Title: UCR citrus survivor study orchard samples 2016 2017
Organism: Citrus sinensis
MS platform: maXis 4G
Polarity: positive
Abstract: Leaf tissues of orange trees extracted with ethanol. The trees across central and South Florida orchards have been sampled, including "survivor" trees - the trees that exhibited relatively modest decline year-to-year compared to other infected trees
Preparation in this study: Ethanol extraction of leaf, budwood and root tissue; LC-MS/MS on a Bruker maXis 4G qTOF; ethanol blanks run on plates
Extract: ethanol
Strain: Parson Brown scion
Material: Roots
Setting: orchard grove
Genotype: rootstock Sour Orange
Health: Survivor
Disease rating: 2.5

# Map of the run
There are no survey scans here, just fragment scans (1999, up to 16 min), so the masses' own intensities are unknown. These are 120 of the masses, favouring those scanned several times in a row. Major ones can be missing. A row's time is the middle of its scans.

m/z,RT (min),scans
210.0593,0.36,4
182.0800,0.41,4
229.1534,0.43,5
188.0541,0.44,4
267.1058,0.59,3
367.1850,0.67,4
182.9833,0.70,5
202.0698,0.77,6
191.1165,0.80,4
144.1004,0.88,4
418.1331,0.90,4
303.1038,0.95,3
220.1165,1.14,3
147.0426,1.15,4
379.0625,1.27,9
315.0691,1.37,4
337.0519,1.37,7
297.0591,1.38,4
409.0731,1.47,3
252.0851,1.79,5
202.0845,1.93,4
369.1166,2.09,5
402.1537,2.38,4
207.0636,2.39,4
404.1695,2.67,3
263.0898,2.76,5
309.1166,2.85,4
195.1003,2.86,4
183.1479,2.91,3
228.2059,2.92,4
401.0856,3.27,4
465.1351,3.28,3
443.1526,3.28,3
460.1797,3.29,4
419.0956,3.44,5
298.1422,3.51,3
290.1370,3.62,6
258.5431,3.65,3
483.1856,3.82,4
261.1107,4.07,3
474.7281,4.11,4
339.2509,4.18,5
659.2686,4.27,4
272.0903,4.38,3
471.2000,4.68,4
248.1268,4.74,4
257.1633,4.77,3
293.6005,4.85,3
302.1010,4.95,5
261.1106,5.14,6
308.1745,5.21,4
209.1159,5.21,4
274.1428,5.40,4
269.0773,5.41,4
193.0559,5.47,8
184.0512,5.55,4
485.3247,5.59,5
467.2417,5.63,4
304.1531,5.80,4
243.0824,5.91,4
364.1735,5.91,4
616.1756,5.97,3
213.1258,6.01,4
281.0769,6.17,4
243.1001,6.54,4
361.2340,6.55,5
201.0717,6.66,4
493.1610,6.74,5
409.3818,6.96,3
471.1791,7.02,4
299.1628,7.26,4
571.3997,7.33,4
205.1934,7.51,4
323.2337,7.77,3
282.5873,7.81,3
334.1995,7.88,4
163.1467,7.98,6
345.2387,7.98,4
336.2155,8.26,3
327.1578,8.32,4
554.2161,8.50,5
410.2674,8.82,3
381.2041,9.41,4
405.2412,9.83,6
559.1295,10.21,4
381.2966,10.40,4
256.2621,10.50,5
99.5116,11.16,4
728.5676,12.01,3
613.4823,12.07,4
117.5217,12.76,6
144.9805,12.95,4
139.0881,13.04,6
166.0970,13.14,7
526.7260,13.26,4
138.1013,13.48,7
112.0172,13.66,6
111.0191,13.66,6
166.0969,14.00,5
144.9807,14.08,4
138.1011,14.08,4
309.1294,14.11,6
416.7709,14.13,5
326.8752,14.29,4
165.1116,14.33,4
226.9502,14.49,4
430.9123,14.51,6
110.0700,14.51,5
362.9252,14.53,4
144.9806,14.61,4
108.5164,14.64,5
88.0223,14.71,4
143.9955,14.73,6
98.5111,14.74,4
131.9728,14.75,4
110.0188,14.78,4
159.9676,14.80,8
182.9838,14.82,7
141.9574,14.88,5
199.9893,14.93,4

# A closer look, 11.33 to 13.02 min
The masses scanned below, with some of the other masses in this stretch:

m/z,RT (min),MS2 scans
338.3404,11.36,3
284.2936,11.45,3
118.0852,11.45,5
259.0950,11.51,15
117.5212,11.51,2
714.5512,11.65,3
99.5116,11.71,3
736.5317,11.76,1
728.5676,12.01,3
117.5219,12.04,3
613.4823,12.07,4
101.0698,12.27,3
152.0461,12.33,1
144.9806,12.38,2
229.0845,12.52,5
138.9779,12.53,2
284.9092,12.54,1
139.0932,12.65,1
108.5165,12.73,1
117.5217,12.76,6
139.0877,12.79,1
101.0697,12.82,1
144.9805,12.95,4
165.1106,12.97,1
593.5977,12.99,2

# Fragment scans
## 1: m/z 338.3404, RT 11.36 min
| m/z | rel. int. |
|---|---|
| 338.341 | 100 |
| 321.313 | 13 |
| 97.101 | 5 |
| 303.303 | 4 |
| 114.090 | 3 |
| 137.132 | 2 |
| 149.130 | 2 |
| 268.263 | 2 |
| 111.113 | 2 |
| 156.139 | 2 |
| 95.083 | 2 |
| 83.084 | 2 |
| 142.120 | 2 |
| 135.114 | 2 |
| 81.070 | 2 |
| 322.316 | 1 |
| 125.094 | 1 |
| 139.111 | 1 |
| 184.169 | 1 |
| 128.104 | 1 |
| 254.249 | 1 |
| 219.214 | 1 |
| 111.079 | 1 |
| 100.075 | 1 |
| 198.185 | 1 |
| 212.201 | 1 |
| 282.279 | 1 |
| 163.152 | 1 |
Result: Assigned ions: 321.313 C22H41O+, 97.101 C7H13+. Ion C22H44NO+, likely [M+H]+ of C22H43NO; structure open. Confidence 0.97. Class: Fatty Acyls.

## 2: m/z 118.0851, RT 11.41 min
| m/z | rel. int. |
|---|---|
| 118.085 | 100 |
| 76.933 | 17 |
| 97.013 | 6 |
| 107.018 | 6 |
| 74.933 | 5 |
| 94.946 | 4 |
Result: Ion formula probably C5H12NO2+. A better scan would help confirm this.

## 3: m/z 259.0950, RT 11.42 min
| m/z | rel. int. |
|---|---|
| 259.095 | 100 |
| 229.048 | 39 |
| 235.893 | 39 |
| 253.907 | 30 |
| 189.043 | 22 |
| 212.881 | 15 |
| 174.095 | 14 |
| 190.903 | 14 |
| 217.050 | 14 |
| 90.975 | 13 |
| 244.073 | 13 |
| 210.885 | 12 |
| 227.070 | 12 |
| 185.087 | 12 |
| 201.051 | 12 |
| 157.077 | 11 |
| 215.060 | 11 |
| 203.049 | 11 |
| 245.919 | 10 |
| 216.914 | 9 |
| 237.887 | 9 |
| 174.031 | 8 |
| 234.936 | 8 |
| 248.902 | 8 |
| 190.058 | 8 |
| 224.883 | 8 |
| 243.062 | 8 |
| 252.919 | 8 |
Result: Ion formula C15H15O4+; adduct and structure open. A better scan would help confirm this.

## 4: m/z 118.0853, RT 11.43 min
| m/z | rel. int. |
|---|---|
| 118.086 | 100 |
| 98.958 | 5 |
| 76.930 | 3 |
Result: Ion formula C5H12NO2+; adduct and structure open. A better scan would help confirm this.

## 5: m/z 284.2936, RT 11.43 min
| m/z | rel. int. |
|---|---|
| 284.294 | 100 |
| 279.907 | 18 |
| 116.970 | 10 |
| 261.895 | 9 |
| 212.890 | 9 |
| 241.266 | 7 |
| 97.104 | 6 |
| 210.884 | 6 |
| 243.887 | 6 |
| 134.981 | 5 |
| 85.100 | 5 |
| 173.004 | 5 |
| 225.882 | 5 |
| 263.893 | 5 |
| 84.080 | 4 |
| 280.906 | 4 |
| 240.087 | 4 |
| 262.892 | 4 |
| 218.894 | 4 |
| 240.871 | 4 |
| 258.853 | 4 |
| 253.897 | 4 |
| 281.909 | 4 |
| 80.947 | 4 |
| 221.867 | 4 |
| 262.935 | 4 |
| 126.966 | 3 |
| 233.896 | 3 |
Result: Ion formula probably C18H38NO+. A better scan would help confirm this.

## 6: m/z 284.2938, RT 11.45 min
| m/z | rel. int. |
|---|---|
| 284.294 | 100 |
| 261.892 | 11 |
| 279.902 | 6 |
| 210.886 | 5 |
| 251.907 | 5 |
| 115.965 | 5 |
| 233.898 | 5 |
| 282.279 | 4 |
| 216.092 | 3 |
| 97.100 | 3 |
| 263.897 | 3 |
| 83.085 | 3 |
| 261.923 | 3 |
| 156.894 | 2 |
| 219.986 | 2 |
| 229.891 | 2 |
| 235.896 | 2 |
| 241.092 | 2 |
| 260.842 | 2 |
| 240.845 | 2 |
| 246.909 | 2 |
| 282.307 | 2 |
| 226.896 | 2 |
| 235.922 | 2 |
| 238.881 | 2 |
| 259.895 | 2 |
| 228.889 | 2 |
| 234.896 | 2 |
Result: Peaks explained: 97.100 C7H13+, 83.085 C6H11+. Ion formula probably C18H38NO+.

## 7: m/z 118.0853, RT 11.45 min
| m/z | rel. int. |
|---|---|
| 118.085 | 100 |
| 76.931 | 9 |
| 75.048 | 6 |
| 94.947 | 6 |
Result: Ion formula C5H12NO2+; adduct and structure open. A better scan would help confirm this.

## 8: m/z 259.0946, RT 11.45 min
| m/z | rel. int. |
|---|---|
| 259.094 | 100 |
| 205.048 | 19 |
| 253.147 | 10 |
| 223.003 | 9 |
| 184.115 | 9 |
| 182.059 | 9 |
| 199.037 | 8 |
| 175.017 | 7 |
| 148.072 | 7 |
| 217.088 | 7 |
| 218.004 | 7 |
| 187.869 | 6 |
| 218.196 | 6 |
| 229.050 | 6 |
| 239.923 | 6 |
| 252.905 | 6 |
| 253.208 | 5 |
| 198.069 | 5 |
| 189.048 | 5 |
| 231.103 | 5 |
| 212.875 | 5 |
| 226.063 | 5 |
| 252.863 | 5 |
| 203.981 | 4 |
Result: Ion formula C15H15O4+; adduct and structure open. A better scan would help confirm this.

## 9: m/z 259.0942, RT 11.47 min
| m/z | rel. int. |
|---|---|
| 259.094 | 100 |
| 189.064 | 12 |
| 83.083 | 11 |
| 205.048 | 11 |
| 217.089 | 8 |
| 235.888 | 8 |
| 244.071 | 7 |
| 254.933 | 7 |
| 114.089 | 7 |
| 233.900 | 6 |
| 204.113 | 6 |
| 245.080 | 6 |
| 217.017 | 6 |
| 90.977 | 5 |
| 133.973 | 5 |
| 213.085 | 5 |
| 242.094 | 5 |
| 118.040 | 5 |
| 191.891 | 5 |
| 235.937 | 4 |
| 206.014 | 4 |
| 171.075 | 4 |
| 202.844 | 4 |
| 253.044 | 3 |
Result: Ion formula C15H15O4+; adduct and structure open. A better scan would help confirm this.

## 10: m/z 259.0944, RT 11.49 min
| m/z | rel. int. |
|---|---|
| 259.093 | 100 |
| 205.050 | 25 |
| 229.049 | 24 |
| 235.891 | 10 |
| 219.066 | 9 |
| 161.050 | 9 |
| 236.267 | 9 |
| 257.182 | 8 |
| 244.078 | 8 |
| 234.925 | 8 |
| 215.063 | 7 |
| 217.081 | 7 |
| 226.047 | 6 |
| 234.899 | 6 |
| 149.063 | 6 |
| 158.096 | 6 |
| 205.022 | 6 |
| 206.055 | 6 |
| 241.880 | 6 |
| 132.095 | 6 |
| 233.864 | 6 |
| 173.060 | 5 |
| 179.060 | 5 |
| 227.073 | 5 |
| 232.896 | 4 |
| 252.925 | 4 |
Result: Losses from the precursor: C2H2O to 217.081. Ion formula C15H15O4+; adduct and structure open. A better scan would help confirm this.

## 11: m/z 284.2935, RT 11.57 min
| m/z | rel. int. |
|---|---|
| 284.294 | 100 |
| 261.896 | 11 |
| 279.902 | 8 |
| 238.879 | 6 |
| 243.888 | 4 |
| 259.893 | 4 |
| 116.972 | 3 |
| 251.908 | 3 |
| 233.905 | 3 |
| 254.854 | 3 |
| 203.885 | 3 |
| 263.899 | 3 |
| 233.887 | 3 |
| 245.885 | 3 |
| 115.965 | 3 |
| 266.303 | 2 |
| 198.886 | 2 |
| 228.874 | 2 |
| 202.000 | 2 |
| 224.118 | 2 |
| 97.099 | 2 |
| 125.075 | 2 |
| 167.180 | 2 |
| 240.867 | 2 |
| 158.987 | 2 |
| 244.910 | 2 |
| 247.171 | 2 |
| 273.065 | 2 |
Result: Ion formula probably C18H38NO+. A better scan would help confirm this.

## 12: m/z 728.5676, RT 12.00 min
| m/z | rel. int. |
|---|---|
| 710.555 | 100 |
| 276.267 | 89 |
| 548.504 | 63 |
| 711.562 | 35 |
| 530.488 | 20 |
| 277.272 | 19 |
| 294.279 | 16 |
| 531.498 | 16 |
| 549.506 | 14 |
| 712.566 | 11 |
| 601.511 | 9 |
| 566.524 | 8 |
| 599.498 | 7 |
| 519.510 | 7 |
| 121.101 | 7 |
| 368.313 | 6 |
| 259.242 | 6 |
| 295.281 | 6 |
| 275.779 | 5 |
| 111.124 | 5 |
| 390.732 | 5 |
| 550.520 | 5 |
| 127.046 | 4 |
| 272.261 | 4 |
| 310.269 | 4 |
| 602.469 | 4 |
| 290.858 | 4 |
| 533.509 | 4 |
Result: Fragment formulas: 710.555 C41H76NO8+, 601.511 C39H69O4+, 548.504 C35H66NO3+, 530.488 C35H64NO2+, 294.279 C19H36NO+, 276.267 C19H34N+. Lipid HexCer 35:2;O3 (C41H77NO9, [M+H]+); chains and positions are not fixed. Confidence 0.94.

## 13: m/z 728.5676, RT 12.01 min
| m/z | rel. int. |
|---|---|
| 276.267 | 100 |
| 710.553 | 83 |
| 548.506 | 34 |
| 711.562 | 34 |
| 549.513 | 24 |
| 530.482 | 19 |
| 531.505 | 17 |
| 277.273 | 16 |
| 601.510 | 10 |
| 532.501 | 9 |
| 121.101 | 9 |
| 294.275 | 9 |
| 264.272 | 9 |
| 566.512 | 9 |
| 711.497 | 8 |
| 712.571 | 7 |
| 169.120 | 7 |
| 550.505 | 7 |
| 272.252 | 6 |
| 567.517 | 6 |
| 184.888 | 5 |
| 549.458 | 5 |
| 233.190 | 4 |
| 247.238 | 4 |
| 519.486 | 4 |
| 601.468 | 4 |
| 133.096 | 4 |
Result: Assigned product ions: 710.553 C41H76NO8+, 601.510 C39H69O4+, 531.505 C36H67O2+, 276.267 C19H34N+. Lipid HexCer 35:2;O3 (C41H77NO9, [M+H]+); chains and positions are not fixed. Confidence 0.93.

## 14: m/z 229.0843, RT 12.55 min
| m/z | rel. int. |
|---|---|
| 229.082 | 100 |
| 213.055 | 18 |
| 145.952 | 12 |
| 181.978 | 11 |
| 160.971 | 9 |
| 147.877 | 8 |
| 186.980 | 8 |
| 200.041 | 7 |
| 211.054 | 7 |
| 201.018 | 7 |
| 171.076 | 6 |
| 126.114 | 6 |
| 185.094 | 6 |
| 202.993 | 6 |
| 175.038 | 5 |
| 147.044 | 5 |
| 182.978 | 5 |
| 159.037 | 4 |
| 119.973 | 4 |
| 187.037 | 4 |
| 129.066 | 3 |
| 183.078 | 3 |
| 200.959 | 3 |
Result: Losses from the precursor: C3H6 to 187.037, CO2 to 185.094, CH2O2 to 183.078. Ion formula C14H13O3+; adduct and structure open. A better scan would help confirm this.

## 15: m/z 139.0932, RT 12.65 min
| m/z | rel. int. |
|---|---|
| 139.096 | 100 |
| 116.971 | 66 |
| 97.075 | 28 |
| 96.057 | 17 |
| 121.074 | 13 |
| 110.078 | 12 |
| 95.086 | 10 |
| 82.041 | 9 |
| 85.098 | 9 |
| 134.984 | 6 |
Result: Formula: undetermined. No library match.

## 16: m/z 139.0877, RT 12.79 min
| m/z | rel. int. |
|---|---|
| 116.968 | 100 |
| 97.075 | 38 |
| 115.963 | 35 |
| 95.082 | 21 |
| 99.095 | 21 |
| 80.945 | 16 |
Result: Losses from the precursor: C2H2O to 97.075. Ion formula probably C7H11N2O+. A better scan would help confirm this.

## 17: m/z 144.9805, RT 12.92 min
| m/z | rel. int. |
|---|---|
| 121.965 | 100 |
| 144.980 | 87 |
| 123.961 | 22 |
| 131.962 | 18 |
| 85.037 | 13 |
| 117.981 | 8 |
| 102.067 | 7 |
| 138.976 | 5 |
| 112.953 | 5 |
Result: Reads as inorganic or metal-containing ion. Confidence 0.80.

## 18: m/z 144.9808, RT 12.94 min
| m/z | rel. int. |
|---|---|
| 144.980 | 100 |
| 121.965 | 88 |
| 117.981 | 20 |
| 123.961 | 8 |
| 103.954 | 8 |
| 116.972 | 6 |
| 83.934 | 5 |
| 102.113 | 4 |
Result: Reads as inorganic or metal-containing ion. Confidence 0.80.

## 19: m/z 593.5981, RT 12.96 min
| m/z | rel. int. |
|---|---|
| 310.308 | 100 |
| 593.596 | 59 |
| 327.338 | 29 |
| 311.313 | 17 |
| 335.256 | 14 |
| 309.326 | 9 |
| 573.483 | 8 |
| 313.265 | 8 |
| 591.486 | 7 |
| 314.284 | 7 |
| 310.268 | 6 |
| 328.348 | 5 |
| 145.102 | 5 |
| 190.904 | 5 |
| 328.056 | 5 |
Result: Fragment formulas: 314.284 C22H36N+, 310.308 C20H40NO+, 309.326 C20H41N2+. Ion formula probably C38H77N2O2+. Confidence 0.66. Class: Fatty Acyls.
Candidates for C38H76N2O2 [M+H]+, with the chance of each:
- CCCCCCCCCCCCCCCCCC(=O)NCCNC(=O)CCCCCCCCCCCCCCCCC 0.48
- other 0.52

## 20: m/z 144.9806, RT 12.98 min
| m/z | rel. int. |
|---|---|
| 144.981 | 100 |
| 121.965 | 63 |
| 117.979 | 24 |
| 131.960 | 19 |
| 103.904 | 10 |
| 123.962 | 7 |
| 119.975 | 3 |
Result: Reads as inorganic or metal-containing ion. Confidence 0.80.

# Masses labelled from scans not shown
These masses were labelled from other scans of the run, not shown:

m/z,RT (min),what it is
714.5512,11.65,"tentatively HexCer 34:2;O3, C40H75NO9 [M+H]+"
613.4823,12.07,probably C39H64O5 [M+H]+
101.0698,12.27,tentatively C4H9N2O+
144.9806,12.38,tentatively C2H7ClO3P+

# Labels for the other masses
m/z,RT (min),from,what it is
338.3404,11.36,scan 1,probably C22H43NO [M+H]+
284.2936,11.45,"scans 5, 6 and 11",tentatively C18H38NO+
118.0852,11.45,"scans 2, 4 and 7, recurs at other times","tentatively C5H12NO2+ (perhaps background, or a peak's tail)"
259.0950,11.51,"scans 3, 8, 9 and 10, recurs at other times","probably C15H15O4+ (perhaps background, or a peak's tail)"
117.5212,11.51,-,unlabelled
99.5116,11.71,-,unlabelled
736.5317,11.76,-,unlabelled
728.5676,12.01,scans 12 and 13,"HexCer 35:2;O3, C41H77NO9 [M+H]+"
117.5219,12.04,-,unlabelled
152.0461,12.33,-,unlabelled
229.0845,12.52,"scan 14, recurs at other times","probably C14H13O3+ (perhaps background, or a peak's tail)"
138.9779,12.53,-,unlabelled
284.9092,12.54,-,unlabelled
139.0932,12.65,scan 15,unlabelled
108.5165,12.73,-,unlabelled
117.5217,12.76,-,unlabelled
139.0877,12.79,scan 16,tentatively C7H11N2O+
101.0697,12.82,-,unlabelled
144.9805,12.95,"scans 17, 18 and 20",probably an inorganic or metal-containing ion
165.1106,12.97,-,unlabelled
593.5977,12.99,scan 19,tentatively C38H77N2O2+